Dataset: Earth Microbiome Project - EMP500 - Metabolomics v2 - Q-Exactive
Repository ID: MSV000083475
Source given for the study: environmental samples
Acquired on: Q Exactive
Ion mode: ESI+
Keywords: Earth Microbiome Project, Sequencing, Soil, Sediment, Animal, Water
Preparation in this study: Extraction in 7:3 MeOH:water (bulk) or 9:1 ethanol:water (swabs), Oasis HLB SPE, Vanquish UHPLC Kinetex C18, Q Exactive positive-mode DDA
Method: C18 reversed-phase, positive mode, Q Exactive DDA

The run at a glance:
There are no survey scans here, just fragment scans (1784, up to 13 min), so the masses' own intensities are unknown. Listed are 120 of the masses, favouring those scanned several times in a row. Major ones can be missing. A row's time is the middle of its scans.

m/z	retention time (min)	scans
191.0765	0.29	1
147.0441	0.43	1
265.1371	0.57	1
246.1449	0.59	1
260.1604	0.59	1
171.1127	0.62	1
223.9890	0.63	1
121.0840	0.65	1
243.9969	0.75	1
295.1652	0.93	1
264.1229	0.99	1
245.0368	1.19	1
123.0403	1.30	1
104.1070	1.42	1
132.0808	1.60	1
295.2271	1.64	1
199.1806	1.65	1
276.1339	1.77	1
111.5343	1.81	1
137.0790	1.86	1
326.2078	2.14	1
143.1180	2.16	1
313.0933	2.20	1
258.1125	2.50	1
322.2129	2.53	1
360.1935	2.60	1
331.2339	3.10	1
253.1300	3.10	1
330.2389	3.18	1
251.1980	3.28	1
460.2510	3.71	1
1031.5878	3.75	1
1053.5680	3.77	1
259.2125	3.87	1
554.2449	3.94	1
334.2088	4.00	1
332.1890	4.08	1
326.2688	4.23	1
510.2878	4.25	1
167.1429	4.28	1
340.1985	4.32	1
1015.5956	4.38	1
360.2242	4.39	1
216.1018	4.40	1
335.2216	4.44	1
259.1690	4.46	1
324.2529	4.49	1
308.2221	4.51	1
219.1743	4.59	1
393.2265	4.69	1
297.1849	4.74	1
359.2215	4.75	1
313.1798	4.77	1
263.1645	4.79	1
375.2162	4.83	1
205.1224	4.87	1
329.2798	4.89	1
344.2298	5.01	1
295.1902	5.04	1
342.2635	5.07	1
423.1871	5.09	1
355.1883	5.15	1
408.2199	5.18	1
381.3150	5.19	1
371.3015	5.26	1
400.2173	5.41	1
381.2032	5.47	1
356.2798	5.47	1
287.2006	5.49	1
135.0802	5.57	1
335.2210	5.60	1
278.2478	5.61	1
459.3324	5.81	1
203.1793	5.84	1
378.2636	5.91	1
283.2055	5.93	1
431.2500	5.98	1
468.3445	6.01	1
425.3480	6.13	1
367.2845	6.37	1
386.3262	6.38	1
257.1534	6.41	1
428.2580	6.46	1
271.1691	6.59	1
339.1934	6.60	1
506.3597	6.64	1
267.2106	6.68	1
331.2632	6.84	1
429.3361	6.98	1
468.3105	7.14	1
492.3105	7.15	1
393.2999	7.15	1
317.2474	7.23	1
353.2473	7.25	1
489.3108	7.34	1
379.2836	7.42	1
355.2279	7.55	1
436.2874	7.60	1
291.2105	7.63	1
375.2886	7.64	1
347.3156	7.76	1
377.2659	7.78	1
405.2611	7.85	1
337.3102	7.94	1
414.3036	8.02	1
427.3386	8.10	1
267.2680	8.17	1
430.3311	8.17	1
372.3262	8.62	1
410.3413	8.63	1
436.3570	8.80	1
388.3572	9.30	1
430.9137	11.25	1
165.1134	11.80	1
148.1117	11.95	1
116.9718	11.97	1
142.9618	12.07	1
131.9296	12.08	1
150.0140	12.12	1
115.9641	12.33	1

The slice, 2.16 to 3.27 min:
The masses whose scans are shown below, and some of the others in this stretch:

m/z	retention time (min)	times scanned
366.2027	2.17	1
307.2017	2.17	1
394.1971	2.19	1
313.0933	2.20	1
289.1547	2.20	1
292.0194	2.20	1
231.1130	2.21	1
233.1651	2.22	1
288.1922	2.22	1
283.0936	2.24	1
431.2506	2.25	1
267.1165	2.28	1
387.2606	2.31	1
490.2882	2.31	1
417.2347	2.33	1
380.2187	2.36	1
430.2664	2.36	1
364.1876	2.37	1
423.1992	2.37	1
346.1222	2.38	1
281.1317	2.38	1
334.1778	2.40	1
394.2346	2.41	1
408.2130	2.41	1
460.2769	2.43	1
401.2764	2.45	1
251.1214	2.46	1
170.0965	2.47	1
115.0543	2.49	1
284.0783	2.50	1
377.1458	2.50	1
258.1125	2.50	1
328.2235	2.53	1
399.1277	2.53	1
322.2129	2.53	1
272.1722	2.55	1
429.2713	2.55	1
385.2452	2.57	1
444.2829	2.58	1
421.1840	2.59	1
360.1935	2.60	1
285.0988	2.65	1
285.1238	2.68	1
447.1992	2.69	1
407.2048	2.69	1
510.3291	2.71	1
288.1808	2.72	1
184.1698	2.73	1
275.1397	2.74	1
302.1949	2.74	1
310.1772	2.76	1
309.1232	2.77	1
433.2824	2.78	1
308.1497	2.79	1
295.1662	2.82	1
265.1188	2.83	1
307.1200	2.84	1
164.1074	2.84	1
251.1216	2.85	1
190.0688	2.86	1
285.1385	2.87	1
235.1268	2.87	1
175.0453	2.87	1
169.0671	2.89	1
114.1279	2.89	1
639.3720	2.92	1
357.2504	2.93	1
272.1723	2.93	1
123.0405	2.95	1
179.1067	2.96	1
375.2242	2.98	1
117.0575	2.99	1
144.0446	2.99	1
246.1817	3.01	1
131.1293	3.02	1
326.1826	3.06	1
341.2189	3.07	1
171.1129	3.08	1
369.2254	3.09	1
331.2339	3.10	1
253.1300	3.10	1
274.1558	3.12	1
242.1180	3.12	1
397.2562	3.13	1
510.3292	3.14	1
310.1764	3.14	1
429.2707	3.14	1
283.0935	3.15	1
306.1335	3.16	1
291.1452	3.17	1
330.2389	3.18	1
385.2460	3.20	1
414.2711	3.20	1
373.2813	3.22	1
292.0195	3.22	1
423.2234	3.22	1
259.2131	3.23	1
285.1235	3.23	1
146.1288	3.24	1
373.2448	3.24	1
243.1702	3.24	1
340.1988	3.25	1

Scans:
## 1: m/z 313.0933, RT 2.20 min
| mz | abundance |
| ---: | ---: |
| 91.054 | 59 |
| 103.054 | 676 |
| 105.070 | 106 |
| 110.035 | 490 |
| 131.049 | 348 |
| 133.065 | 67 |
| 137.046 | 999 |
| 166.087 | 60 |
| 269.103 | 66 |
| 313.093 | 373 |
Ranked ion formulas (unconfirmed): C15H13N4O4+ 0.61. The first would be C15H12N4O4 as [M+H]+. Under C15H13N4O4+: peaks explained: 269.103 C14H13N4O2+, 137.046 C5H5N4O+, 133.065 C9H9O+, 131.049 C9H7O+, 110.035 C4H4N3O+, 105.070 C8H9+, 103.054 C8H7+, 91.054 C7H7+.

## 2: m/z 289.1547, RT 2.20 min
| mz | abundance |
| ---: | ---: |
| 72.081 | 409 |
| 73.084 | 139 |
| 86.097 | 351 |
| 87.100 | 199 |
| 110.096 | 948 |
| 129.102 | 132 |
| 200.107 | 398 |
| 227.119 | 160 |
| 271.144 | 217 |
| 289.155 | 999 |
The ion is C16H21N2O3+.
Fragment ions:
  72.081 = C4H10N+
  86.097 = C5H12N+
  110.096 = C7H12N+
  129.102 = C6H13N2O+
  200.107 = C13H14NO+
  227.119 = C14H15N2O+
  271.144 = C16H19N2O2+
  289.155 = C16H21N2O3+ (precursor)

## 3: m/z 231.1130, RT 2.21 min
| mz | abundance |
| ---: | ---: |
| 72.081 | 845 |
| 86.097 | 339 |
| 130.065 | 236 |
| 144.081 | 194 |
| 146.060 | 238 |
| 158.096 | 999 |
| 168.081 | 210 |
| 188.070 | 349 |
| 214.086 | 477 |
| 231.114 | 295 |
Level 3: C13H14N2O2 | [M+H]+ | Tetrahydroharman-3-carboxylic acid or isomer | CC1NC(C(=O)O)Cc2c1[nH]c1ccccc21. (Alkaloids and derivatives / Harmala alkaloids).
Fragment ions:
  130.065 = C9H8N+
  144.081 = C10H10N+
  146.060 = C9H8NO+
  158.096 = C11H12N+
  168.081 = C12H10N+
  188.070 = C11H10NO2+
  214.086 = C13H12NO2+
  231.114 = C13H15N2O2+ (precursor)

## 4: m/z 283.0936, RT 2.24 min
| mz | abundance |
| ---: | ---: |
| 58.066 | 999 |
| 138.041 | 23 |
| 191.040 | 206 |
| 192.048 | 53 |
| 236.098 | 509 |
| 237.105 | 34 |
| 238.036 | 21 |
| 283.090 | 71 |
Ranked ion formulas (unconfirmed): C13H19N2OS2+ 0.65. The first would be C13H18N2OS2 as [M+H]+. Under C13H19N2OS2+: assigned ions: 192.048 C10H10NOS+, 58.066 C3H8N+.

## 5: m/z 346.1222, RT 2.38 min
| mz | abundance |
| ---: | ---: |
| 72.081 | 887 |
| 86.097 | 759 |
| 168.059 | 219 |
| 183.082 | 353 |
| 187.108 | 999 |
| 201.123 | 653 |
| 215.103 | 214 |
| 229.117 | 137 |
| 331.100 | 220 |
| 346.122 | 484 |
Ranked ion formulas (unconfirmed): C17H20N3O3S+ 0.75. The first would be C17H19N3O3S as [M+H]+. Under C17H20N3O3S+: peaks explained: 187.108 C8H15N2O3+, 168.059 C7H10N3S+, 86.097 C5H12N+, 72.081 C4H10N+.

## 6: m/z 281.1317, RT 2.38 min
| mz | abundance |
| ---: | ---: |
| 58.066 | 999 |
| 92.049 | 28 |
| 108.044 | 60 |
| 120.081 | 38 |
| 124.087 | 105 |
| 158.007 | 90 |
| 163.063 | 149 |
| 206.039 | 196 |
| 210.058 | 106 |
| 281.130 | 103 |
Ion formula probably C14H21N2O2S+.
Fragment ions:
  58.066 = C3H8N+
  108.044 = C6H6NO+
  163.063 = C9H9NO2+•
  206.039 = C11H10O2S+•
  210.058 = C10H12NO2S+
  281.130 = C14H21N2O2S+ (precursor)

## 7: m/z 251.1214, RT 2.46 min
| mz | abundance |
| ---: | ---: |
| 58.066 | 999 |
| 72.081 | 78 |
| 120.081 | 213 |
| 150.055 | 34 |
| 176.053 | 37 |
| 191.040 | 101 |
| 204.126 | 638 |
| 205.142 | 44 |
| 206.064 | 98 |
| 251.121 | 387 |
Ranked ion formulas (unconfirmed): C13H19N2OS+ 0.65. The first would be C13H18N2OS as [M+H]+. Under C13H19N2OS+: assigned ions: 206.064 C11H12NOS+, 120.081 C8H10N+, 72.081 C4H10N+, 58.066 C3H8N+.

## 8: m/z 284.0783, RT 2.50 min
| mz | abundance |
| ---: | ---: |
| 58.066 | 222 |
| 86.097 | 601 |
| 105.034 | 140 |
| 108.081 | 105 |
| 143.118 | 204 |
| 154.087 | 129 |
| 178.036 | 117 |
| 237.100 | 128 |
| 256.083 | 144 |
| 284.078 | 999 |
Precursor loses CO to 256.083. Fragments with one fitting formula: 154.087 C8H12NO2+, 108.081 C7H10N+, 86.097 C5H12N+, 58.066 C3H8N+.

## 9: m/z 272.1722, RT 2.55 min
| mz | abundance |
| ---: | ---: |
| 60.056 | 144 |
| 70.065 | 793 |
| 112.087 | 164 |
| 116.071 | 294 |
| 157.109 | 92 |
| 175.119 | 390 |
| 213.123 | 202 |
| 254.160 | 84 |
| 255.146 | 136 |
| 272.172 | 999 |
Ion C11H22N5O3+, likely [M+H]+ of C11H21N5O3; structure open. Likely class: Carboxylic acids and derivatives.
Fragment ions:
  70.065 = C4H8N+
  112.087 = C5H10N3+
  116.071 = C5H10NO2+
  157.109 = C6H13N4O+
  175.119 = C6H15N4O2+
  213.123 = C10H17N2O3+
  254.160 = C11H20N5O2+
  255.146 = C11H19N4O3+
  272.172 = C11H22N5O3+ (precursor)
Ranked candidates for C11H21N5O3 [M+H]+:
  30% NC(N)=NCCCC(N)C(=O)N1CCCC1C(=O)O
  7% Prolylarginine, N=C(N)NCCCC(NC(=O)C1CCCN1)C(=O)O
  63% not listed

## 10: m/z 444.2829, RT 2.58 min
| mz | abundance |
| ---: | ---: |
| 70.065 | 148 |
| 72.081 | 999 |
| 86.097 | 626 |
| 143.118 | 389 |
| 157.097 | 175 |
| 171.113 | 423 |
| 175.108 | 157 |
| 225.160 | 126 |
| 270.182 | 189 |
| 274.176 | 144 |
Ion C20H38N5O6+, likely [M+H]+ of C20H37N5O6; structure open. Likely class: Polypeptides.
Fragment ions:
  70.065 = C4H8N+
  72.081 = C4H10N+
  86.097 = C5H12N+
  143.118 = C7H15N2O+
  157.097 = C7H13N2O2+
  171.113 = C8H15N2O2+
  175.108 = C7H15N2O3+
  225.160 = C12H21N2O2+
  270.182 = C13H24N3O3+
  274.176 = C12H24N3O4+

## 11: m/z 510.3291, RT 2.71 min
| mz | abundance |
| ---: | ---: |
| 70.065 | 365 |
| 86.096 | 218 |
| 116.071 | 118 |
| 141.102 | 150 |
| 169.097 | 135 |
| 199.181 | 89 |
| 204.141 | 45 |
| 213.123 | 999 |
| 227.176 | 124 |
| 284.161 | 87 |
Ion C25H44N5O6+, likely [M+H]+ of C25H43N5O6; structure open. Likely class: Polypeptides.
Fragment ions:
  70.065 = C4H8N+
  86.096 = C5H12N+
  116.071 = C5H10NO2+
  141.102 = C7H13N2O+
  169.097 = C8H13N2O2+
  199.181 = C11H23N2O+
  213.123 = C10H17N2O3+
  227.176 = C12H23N2O2+
  284.161 = C13H22N3O4+

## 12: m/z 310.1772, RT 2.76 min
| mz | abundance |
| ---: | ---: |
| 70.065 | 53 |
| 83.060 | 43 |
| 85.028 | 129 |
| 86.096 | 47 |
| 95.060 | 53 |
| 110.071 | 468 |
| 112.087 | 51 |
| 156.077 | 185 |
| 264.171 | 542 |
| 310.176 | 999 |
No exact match. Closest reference: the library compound, CCCCCCCCC(=O)NC(Cc1c[nH]cn1)C(=O)O ([M+H]+ 296.1969), shifted by +13.9793 (+O -H2). So [M+H]+ of C15H23N3O4. Most simply CH2 oxidized to a carbonyl, position undetermined. The formula is firmer than the structure.
Fragment ions:
  70.065 = C4H8N+
  83.060 = C4H7N2+
  85.028 = C4H5O2+
  86.096 = C5H12N+
  95.060 = C5H7N2+
  110.071 = C5H8N3+
  112.087 = C5H10N3+
  156.077 = C6H10N3O2+
  264.171 = C14H22N3O2+
  310.176 = C15H24N3O4+ (precursor)

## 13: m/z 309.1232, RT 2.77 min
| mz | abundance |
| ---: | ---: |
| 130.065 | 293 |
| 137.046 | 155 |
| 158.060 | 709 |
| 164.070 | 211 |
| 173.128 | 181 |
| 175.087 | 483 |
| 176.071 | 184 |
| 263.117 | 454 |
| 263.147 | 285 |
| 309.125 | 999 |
Ion C18H17N2O3+, likely [M+H]+ of C18H16N2O3; structure open.
Fragment ions:
  130.065 = C9H8N+
  158.060 = C10H8NO+
  164.070 = C9H10NO2+
  175.087 = C10H11N2O+
  176.071 = C10H10NO2+
  263.117 = C17H15N2O+
  309.125 = C18H17N2O3+ (precursor)

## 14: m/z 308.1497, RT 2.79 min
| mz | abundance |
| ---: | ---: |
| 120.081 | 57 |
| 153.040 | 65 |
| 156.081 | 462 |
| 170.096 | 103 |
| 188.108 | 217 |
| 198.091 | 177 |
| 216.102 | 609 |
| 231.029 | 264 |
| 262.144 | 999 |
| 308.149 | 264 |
Ion C16H22NO5+, likely [M+H]+ of C16H21NO5; structure open. Likely class: Carboxylic acids and derivatives.
Fragment ions:
  120.081 = C8H10N+
  156.081 = C11H10N+
  170.096 = C12H12N+
  188.108 = C12H14NO+
  198.091 = C13H12NO+
  216.102 = C13H14NO2+
  262.144 = C15H20NO3+
  308.149 = C16H22NO5+ (precursor)

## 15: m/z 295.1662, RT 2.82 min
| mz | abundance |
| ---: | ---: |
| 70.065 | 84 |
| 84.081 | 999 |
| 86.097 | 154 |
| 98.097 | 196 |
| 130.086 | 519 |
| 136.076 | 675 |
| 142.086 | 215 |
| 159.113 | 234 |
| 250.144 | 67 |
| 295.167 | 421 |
Ion C15H23N2O4+, likely [M+H]+ of C15H22N2O4; structure open. Likely class: Carboxylic acids and derivatives.
Fragment ions:
  70.065 = C4H8N+
  84.081 = C5H10N+
  86.097 = C5H12N+
  98.097 = C6H12N+
  130.086 = C6H12NO2+
  136.076 = C8H10NO+
  142.086 = C7H12NO2+
  159.113 = C7H15N2O2+
  250.144 = C14H20NO3+
  295.167 = C15H23N2O4+ (precursor)
Ranked candidates for C15H22N2O4 [M+H]+:
  11% NC(CCCCNCC(C(=O)O)c1ccccc1)C(=O)O (in silico)
  89% not listed

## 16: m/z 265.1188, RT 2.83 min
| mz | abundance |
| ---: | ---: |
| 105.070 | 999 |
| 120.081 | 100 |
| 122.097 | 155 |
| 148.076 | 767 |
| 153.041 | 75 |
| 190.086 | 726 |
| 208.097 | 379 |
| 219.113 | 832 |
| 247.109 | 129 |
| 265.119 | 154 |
Ion C13H17N2O4+, likely [M+H]+ of C13H16N2O4; structure open. Likely class: Carboxylic acids and derivatives.
Fragment ions:
  105.070 = C8H9+
  120.081 = C8H10N+
  122.097 = C8H12N+
  148.076 = C9H10NO+
  190.086 = C11H12NO2+
  208.097 = C11H14NO3+
  219.113 = C12H15N2O2+
  265.119 = C13H17N2O4+ (precursor)
Ranked candidates for C13H16N2O4 [M+H]+:
  22% O=C(O)CNC(=O)CC(=O)NCCc1ccccc1 (in silico)
  78% not listed

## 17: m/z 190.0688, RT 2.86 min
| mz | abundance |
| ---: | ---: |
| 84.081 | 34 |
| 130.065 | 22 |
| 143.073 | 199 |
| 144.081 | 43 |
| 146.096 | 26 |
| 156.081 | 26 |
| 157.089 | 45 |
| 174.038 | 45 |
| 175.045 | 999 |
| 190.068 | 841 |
The ion is C11H12NS+.
Fragment ions:
  143.073 = C10H9N+•
  144.081 = C10H10N+
  174.038 = C10H8NS+
  175.045 = C10H9NS+•
  190.068 = C11H12NS+ (precursor)

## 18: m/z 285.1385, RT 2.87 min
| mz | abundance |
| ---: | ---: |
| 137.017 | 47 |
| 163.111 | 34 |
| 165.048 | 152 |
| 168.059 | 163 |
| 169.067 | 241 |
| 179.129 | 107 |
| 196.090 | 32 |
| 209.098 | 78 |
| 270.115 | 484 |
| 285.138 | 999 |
Ranked ion formulas (unconfirmed): C12H21N4O2S+ 0.10.

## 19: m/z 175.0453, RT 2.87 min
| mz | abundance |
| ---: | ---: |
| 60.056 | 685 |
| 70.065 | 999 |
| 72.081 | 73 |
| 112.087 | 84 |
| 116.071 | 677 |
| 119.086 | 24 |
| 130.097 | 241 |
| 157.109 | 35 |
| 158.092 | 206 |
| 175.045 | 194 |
No confident match or formula.

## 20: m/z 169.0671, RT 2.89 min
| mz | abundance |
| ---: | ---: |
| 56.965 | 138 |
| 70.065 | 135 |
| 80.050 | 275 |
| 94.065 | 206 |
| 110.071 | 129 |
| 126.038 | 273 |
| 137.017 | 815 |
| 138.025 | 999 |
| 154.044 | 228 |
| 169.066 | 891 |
Precursor loses CH5N to 138.025. Fragments with one fitting formula: 110.071 C5H8N3+, 94.065 C6H8N+.

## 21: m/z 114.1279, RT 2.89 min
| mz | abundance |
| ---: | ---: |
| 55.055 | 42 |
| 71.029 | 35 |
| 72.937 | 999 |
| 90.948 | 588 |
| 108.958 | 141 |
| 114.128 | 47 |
Ion formula probably C7H16N+. Much of the strong signal is not assigned to this ion.

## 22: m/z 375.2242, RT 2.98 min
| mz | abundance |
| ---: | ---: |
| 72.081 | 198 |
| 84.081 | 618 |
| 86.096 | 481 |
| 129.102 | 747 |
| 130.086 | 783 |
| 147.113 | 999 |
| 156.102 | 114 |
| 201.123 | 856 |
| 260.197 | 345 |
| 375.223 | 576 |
Ion C16H31N4O6+, likely [M+H]+ of C16H30N4O6; structure open. Likely class: Polypeptides.
Fragment ions:
  72.081 = C4H10N+
  84.081 = C5H10N+
  86.096 = C5H12N+
  129.102 = C6H13N2O+
  130.086 = C6H12NO2+
  147.113 = C6H15N2O2+
  156.102 = C8H14NO2+
  201.123 = C9H17N2O3+
  260.197 = C12H26N3O3+
  375.223 = C16H31N4O6+ (precursor)
Ranked candidates for C16H30N4O6 [M+H]+:
  27% aspartylleucyllysine, CC(C)CC(NC(=O)C(N)CC(=O)O)C(=O)NC(CCCCN)C(=O)O
  6% aspartylisoleucyllysine, CCC(C)C(NC(=O)C(N)CC(=O)O)C(=O)NC(CCCCN)C(=O)O
  4% leucylaspartyllysine, CC(C)CC(N)C(=O)NC(CC(=O)O)C(=O)NC(CCCCN)C(=O)O
  63% not listed

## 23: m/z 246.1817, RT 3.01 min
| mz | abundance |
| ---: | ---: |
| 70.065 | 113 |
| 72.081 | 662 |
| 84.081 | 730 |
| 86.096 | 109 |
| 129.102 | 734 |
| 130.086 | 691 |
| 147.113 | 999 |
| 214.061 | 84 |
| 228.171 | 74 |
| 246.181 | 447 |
[M+H]+ of C11H23N3O3; a weak lead is Valyllysine, CC(C)C(N)C(=O)NC(CCCCN)C(=O)O or something close to it. Likely class: Carboxylic acids and derivatives.
Fragment ions:
  70.065 = C4H8N+
  72.081 = C4H10N+
  84.081 = C5H10N+
  86.096 = C5H12N+
  129.102 = C6H13N2O+
  130.086 = C6H12NO2+
  147.113 = C6H15N2O2+
  228.171 = C11H22N3O2+
  246.181 = C11H24N3O3+ (precursor)
Ranked candidates for C11H23N3O3 [M+H]+:
  36% Valyllysine, CC(C)C(N)C(=O)NC(CCCCN)C(=O)O
  64% not listed

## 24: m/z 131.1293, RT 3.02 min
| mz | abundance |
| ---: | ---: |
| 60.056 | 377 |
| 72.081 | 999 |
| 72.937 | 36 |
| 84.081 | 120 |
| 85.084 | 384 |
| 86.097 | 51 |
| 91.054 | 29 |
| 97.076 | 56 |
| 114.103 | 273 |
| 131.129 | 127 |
Likely Agmatine, N=C(N)NCCCCN or a close isomer (C5H14N4, [M+H]+). Likely class: Organonitrogen compounds.
Fragment ions:
  72.081 = C4H10N+
  114.103 = C5H12N3+
  131.129 = C5H15N4+ (precursor)
Ranked candidates for C5H14N4 [M+H]+:
  43% Agmatine, N=C(N)NCCCCN
  57% not listed

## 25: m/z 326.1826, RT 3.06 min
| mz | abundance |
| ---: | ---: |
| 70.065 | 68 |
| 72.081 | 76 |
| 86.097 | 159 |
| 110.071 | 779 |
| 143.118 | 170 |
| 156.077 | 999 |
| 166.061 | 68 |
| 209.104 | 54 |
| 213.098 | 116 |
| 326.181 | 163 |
[M+H]+ of C14H23N5O4; a weak lead is CC(N)C(=O)NC(Cc1cnc[nH]1)C(=O)NC(C(=O)O)C(C)C or something close to it. Likely class: Polypeptides.
Fragment ions:
  70.065 = C4H8N+
  72.081 = C4H10N+
  86.097 = C5H12N+
  110.071 = C5H8N3+
  143.118 = C7H15N2O+
  156.077 = C6H10N3O2+
  166.061 = C7H8N3O2+
  209.104 = C9H13N4O2+
  213.098 = C8H13N4O3+
  326.181 = C14H24N5O4+ (precursor)

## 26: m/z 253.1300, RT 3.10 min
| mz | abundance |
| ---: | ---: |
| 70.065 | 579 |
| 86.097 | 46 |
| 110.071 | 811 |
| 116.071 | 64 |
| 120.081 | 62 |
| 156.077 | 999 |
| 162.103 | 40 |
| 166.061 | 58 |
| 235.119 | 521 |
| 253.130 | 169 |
Likely Pro-His, O=C(O)C(Cc1cnc[nH]1)NC(=O)C1CCCN1 or a close isomer (C11H16N4O3, [M+H]+). Likely class: Carboxylic acids and derivatives.
Fragment ions:
  70.065 = C4H8N+
  86.097 = C5H12N+
  110.071 = C5H8N3+
  116.071 = C5H10NO2+
  120.081 = C8H10N+
  156.077 = C6H10N3O2+
  166.061 = C7H8N3O2+
  235.119 = C11H15N4O2+
  253.130 = C11H17N4O3+ (precursor)

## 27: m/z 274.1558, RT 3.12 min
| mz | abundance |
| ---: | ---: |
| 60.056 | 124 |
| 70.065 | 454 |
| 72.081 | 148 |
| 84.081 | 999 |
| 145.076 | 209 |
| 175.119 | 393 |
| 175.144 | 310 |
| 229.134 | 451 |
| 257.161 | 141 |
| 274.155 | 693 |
Precursor loses CH3NO to 229.134. Fragments with one fitting formula: 145.076 C9H9N2+, 84.081 C5H10N+, 72.081 C4H10N+, 70.065 C4H8N+.

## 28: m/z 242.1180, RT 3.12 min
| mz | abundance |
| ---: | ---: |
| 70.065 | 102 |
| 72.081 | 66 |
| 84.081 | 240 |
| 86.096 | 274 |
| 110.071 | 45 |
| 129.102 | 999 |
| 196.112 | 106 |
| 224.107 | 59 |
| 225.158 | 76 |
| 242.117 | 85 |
Ion formula probably C15H16NO2+. A better scan would help confirm this. Much of the strong signal is not assigned to this ion.

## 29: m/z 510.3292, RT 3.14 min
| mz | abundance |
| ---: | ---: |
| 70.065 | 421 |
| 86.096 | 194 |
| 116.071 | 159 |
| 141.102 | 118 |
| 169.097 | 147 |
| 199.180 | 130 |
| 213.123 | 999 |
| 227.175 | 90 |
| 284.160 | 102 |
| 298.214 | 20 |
Ion C25H44N5O6+, likely [M+H]+ of C25H43N5O6; structure open. Likely class: Polypeptides.
Fragment ions:
  70.065 = C4H8N+
  86.096 = C5H12N+
  116.071 = C5H10NO2+
  141.102 = C7H13N2O+
  169.097 = C8H13N2O2+
  199.180 = C11H23N2O+
  213.123 = C10H17N2O3+
  227.175 = C12H23N2O2+
  284.160 = C13H22N3O4+

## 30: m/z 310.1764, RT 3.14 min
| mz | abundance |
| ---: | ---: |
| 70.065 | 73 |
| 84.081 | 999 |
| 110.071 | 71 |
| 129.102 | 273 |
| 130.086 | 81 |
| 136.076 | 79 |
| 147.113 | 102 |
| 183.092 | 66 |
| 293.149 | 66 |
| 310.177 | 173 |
[M+H]+ of C15H23N3O4; a weak lead is H-Lys-Tyr-OH, NCCCCC(N)C(=O)NC(Cc1ccc(O)cc1)C(=O)O or something close to it. Likely class: Carboxylic acids and derivatives.
Fragment ions:
  70.065 = C4H8N+
  84.081 = C5H10N+
  110.071 = C5H8N3+
  129.102 = C6H13N2O+
  130.086 = C6H12NO2+
  136.076 = C8H10NO+
  147.113 = C6H15N2O2+
  183.092 = C12H11N2+
  293.149 = C15H21N2O4+
  310.177 = C15H24N3O4+ (precursor)
Ranked candidates for C15H23N3O4 [M+H]+:
  21% H-Lys-Tyr-OH, NCCCCC(N)C(=O)NC(Cc1ccc(O)cc1)C(=O)O
  16% tyrosyllysine, NCCCCC(NC(=O)C(N)Cc1ccc(O)cc1)C(=O)O
  63% not listed

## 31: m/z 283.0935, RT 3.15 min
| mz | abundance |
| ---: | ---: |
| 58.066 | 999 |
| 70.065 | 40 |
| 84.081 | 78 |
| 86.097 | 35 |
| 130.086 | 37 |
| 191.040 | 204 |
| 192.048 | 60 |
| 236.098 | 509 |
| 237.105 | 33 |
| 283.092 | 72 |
Ranked ion formulas (unconfirmed): C13H19N2OS2+ 0.33. Fragments with one fitting formula: 84.081 C5H10N+, 58.066 C3H8N+.

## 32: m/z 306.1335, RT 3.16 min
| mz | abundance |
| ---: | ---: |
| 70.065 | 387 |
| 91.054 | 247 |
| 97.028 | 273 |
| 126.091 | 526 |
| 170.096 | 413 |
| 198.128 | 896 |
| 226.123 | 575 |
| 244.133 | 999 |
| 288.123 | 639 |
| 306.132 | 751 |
The ion is C16H20NO5+.
Fragment ions:
  70.065 = C4H8N+
  91.054 = C7H7+
  97.028 = C5H5O2+
  126.091 = C7H12NO+
  170.096 = C12H12N+
  198.128 = C14H16N+
  226.123 = C15H16NO+
  244.133 = C15H18NO2+
  288.123 = C16H18NO4+
  306.132 = C16H20NO5+ (precursor)

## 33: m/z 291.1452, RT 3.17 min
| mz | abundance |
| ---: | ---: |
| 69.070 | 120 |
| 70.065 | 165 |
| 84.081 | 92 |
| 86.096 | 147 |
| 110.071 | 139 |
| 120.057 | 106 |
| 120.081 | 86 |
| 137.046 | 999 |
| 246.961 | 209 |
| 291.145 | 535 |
Ion C14H19N4O3+, likely [M+H]+ of C14H18N4O3; structure open.
Fragment ions:
  69.070 = C5H9+
  70.065 = C4H8N+
  84.081 = C5H10N+
  86.096 = C5H12N+
  110.071 = C5H8N3+
  120.057 = C8H8O+•
  120.081 = C8H10N+
  137.046 = C5H5N4O+
  291.145 = C14H19N4O3+ (precursor)

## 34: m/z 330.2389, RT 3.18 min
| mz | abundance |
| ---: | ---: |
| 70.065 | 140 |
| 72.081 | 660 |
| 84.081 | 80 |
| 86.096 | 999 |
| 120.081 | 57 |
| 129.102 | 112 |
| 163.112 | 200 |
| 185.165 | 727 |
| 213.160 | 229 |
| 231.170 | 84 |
Ion C16H32N3O4+, likely [M+H]+ of C16H31N3O4; structure open.
Fragment ions:
  70.065 = C4H8N+
  72.081 = C4H10N+
  84.081 = C5H10N+
  86.096 = C5H12N+
  120.081 = C8H10N+
  129.102 = C6H13N2O+
  163.112 = C11H15O+
  185.165 = C10H21N2O+
  213.160 = C11H21N2O2+
  231.170 = C11H23N2O3+
Ranked candidates for C16H31N3O4 [M+H]+:
  11% Leu-Val-Val, CC(C)CC(N)C(=O)NC(C(=O)NC(C(=O)O)C(C)C)C(C)C
  5% Ile-Val-Val, CCC(C)C(N)C(=O)NC(C(=O)NC(C(=O)O)C(C)C)C(C)C
  5% Val-Ile-Val, CCC(C)C(NC(=O)C(N)C(C)C)C(=O)NC(C(=O)O)C(C)C
  3% Val-Leu-Val, CC(C)CC(NC(=O)C(N)C(C)C)C(=O)NC(C(=O)O)C(C)C
  76% not listed

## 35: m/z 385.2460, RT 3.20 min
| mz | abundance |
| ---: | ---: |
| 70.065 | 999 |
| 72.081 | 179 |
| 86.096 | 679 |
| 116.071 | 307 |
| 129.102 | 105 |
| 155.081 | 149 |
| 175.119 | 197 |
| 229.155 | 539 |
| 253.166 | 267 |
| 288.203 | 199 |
Fragments with one fitting formula: 155.081 C7H11N2O2+, 129.102 C6H13N2O+, 116.071 C5H10NO2+, 86.096 C5H12N+, 72.081 C4H10N+, 70.065 C4H8N+.

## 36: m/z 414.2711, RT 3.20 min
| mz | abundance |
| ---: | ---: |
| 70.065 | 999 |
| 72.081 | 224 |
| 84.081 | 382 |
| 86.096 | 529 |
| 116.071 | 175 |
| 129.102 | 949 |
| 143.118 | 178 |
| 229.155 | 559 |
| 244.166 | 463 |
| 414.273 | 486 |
Ion C19H36N5O5+, likely [M+H]+ of C19H35N5O5; structure open. Likely class: Polypeptides.
Fragment ions:
  70.065 = C4H8N+
  72.081 = C4H10N+
  84.081 = C5H10N+
  86.096 = C5H12N+
  116.071 = C5H10NO2+
  129.102 = C6H13N2O+
  143.118 = C7H15N2O+
  229.155 = C11H21N2O3+
  244.166 = C11H22N3O3+
  414.273 = C19H36N5O5+ (precursor)
Ranked candidates for C19H35N5O5 [M+H]+:
  13% CC(C)CC(N)C(=O)NCC(=O)N1CCCC1C(=O)NC(CCCCN)C(=O)O (in silico)
  6% CCC(C)C(N)C(=O)NCC(=O)N1CCCC1C(=O)NC(CCCCN)C(=O)O (in silico)
  81% not listed

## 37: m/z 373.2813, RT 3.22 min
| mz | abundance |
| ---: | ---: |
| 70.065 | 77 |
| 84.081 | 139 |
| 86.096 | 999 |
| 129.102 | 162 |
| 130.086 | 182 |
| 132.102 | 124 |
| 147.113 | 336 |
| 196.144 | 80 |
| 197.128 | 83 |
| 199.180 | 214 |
Formula C18H36N4O4, ion [M+H]+. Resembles isoleucylisoleucyllysine (C(CCCN)C(NC(=O)C(NC(=O)C(N)C(C)CC)C(C)CC)C(=O)O) but not peak for peak; possibly an isomer. (Organic Polymers / Polypeptides).
Fragment ions:
  70.065 = C4H8N+
  84.081 = C5H10N+
  86.096 = C5H12N+
  129.102 = C6H13N2O+
  130.086 = C6H12NO2+
  147.113 = C6H15N2O2+
  199.180 = C11H23N2O+

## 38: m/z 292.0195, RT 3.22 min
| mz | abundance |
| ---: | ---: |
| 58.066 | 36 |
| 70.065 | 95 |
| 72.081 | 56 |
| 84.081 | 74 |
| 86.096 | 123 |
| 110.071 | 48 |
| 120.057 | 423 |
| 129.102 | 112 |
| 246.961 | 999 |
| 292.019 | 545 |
Ranked ion formulas (unconfirmed): C7H12NNaO8P+ 0.28; C14H11ClNO2S+ 0.20. Precursor loses C2H7N to 246.961. Fragments with one fitting formula: 86.096 C5H12N+, 84.081 C5H10N+, 72.081 C4H10N+, 70.065 C4H8N+.

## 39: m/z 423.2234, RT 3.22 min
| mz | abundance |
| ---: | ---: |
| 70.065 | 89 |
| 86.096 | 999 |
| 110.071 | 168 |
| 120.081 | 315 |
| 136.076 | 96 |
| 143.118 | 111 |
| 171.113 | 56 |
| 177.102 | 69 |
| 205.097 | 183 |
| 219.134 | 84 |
Ion C20H31N4O6+, likely [M+H]+ of C20H30N4O6; structure open.
Fragment ions:
  70.065 = C4H8N+
  86.096 = C5H12N+
  110.071 = C5H8N3+
  120.081 = C8H10N+
  136.076 = C8H10NO+
  143.118 = C7H15N2O+
  171.113 = C8H15N2O2+
  177.102 = C10H13N2O+
  205.097 = C11H13N2O2+
  219.134 = C9H19N2O4+

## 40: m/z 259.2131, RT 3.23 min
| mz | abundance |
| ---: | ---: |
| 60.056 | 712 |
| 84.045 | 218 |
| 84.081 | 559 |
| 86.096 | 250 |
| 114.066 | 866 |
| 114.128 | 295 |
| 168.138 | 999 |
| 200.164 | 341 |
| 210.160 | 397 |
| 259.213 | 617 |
The ion is C12H27N4O2+. Likely class: Carboxylic acids and derivatives.
Fragment ions:
  84.045 = C4H6NO+
  84.081 = C5H10N+
  86.096 = C5H12N+
  114.066 = C4H8N3O+
  114.128 = C7H16N+
  168.138 = C10H18NO+
  200.164 = C11H22NO2+
  210.160 = C11H20N3O+
  259.213 = C12H27N4O2+ (precursor)

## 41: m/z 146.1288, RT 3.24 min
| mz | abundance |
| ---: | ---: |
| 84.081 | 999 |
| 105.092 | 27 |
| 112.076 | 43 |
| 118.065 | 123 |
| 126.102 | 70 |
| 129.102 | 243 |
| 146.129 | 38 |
Tentatively Lysinamide, NCCCCC(N)C(N)=O (C6H15N3O, [M+H]+). Likely class: Carboxylic acids and derivatives.
Fragment ions:
  84.081 = C5H10N+
  129.102 = C6H13N2O+
  146.129 = C6H16N3O+ (precursor)
Ranked candidates for C6H15N3O [M+H]+:
  64% Lysinamide, NCCCCC(N)C(N)=O
  36% not listed

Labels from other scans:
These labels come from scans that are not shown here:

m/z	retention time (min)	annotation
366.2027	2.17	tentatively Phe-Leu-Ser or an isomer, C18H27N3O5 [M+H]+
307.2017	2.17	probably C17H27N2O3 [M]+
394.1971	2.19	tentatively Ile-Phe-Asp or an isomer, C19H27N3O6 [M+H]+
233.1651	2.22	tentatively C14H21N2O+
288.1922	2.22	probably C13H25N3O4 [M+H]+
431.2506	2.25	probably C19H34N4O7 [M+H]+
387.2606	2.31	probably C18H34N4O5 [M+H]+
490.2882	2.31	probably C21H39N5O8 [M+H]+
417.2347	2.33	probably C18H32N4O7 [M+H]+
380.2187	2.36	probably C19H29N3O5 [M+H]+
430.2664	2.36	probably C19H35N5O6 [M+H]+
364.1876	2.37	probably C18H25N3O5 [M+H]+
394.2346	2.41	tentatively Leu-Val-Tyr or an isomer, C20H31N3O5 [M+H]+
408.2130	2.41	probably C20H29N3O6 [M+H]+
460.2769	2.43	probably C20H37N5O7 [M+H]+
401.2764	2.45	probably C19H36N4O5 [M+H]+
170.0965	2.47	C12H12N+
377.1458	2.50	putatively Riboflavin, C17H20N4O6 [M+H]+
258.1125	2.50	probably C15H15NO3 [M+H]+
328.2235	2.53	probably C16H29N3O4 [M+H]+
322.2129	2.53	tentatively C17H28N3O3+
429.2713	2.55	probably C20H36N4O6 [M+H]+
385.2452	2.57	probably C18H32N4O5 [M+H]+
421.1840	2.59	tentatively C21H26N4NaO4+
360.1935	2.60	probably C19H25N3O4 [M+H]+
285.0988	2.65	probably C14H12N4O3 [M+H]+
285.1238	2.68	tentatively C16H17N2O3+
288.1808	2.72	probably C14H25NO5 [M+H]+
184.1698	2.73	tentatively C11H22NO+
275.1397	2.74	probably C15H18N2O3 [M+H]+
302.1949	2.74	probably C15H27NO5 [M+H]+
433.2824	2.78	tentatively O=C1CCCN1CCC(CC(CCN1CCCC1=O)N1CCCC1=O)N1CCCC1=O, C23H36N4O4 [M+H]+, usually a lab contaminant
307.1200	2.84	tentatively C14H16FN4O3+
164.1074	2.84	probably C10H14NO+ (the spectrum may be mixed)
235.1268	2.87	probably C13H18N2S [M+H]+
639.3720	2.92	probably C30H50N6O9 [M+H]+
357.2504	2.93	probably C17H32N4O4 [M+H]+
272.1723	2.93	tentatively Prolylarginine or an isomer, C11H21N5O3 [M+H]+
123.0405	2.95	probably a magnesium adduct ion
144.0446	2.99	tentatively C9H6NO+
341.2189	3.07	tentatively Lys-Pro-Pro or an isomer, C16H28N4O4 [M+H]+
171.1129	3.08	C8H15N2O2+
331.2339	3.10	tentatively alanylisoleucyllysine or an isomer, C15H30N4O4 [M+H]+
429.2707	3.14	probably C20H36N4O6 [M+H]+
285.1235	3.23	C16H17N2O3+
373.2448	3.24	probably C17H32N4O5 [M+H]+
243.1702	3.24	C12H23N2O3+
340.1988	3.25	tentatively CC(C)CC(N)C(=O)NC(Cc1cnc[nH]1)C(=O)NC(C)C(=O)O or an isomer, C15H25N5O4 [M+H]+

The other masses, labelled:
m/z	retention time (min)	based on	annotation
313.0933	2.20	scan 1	unassigned
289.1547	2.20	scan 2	C16H21N2O3+
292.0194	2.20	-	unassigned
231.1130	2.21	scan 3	tentatively Tetrahydroharman-3-carboxylic acid or an isomer, C13H14N2O2 [M+H]+
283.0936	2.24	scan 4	unassigned
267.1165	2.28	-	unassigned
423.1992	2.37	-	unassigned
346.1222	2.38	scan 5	unassigned
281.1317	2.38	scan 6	tentatively C14H21N2O2S+
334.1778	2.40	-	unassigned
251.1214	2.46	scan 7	unassigned
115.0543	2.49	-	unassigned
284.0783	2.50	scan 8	unassigned
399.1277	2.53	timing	probably [M+Na]+ of the molecule that gives 377.1458 (putatively Riboflavin)
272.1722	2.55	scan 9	probably C11H21N5O3 [M+H]+
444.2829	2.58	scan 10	probably C20H37N5O6 [M+H]+
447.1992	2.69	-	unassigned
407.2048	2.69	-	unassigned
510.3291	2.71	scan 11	probably C25H43N5O6 [M+H]+
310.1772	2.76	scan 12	probably C15H23N3O4 [M+H]+
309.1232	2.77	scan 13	probably C18H16N2O3 [M+H]+
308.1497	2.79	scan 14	probably C16H21NO5 [M+H]+
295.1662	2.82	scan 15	probably C15H22N2O4 [M+H]+
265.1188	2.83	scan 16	probably C13H16N2O4 [M+H]+
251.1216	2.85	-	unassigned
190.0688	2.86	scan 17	C11H12NS+
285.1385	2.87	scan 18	unassigned
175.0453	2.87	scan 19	unassigned
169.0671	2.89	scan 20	unassigned
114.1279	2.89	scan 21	tentatively C7H16N+ (the spectrum may be mixed)
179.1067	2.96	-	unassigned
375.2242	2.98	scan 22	probably C16H30N4O6 [M+H]+
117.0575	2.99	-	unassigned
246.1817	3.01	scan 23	tentatively Valyllysine or an isomer, C11H23N3O3 [M+H]+
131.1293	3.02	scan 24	likely Agmatine or an isomer, C5H14N4 [M+H]+
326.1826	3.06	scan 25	tentatively CC(N)C(=O)NC(Cc1cnc[nH]1)C(=O)NC(C(=O)O)C(C)C or an isomer, C14H23N5O4 [M+H]+
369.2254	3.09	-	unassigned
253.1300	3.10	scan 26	likely Pro-His or an isomer, C11H16N4O3 [M+H]+
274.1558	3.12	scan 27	unassigned
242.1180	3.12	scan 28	tentatively C15H16NO2+ (the spectrum may be mixed)
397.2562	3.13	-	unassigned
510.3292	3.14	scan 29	probably C25H43N5O6 [M+H]+
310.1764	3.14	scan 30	tentatively H-Lys-Tyr-OH or an isomer, C15H23N3O4 [M+H]+
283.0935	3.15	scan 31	unassigned
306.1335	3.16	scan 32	C16H20NO5+
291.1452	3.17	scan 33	probably C14H18N4O3 [M+H]+
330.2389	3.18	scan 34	probably C16H31N3O4 [M+H]+
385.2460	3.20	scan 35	unassigned
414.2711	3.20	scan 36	probably C19H35N5O5 [M+H]+
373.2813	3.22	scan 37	tentatively isoleucylisoleucyllysine or an isomer, C18H36N4O4 [M+H]+
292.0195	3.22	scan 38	unassigned
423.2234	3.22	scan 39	probably C20H30N4O6 [M+H]+
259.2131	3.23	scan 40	C12H27N4O2+
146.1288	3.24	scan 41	tentatively Lysinamide, C6H15N3O [M+H]+

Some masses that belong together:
- At 2.50 min, 2 masses probably come from one molecule, putatively Riboflavin (C17H20N4O6): 377.1458 [M+H]+ and 399.1277 [M+Na]+.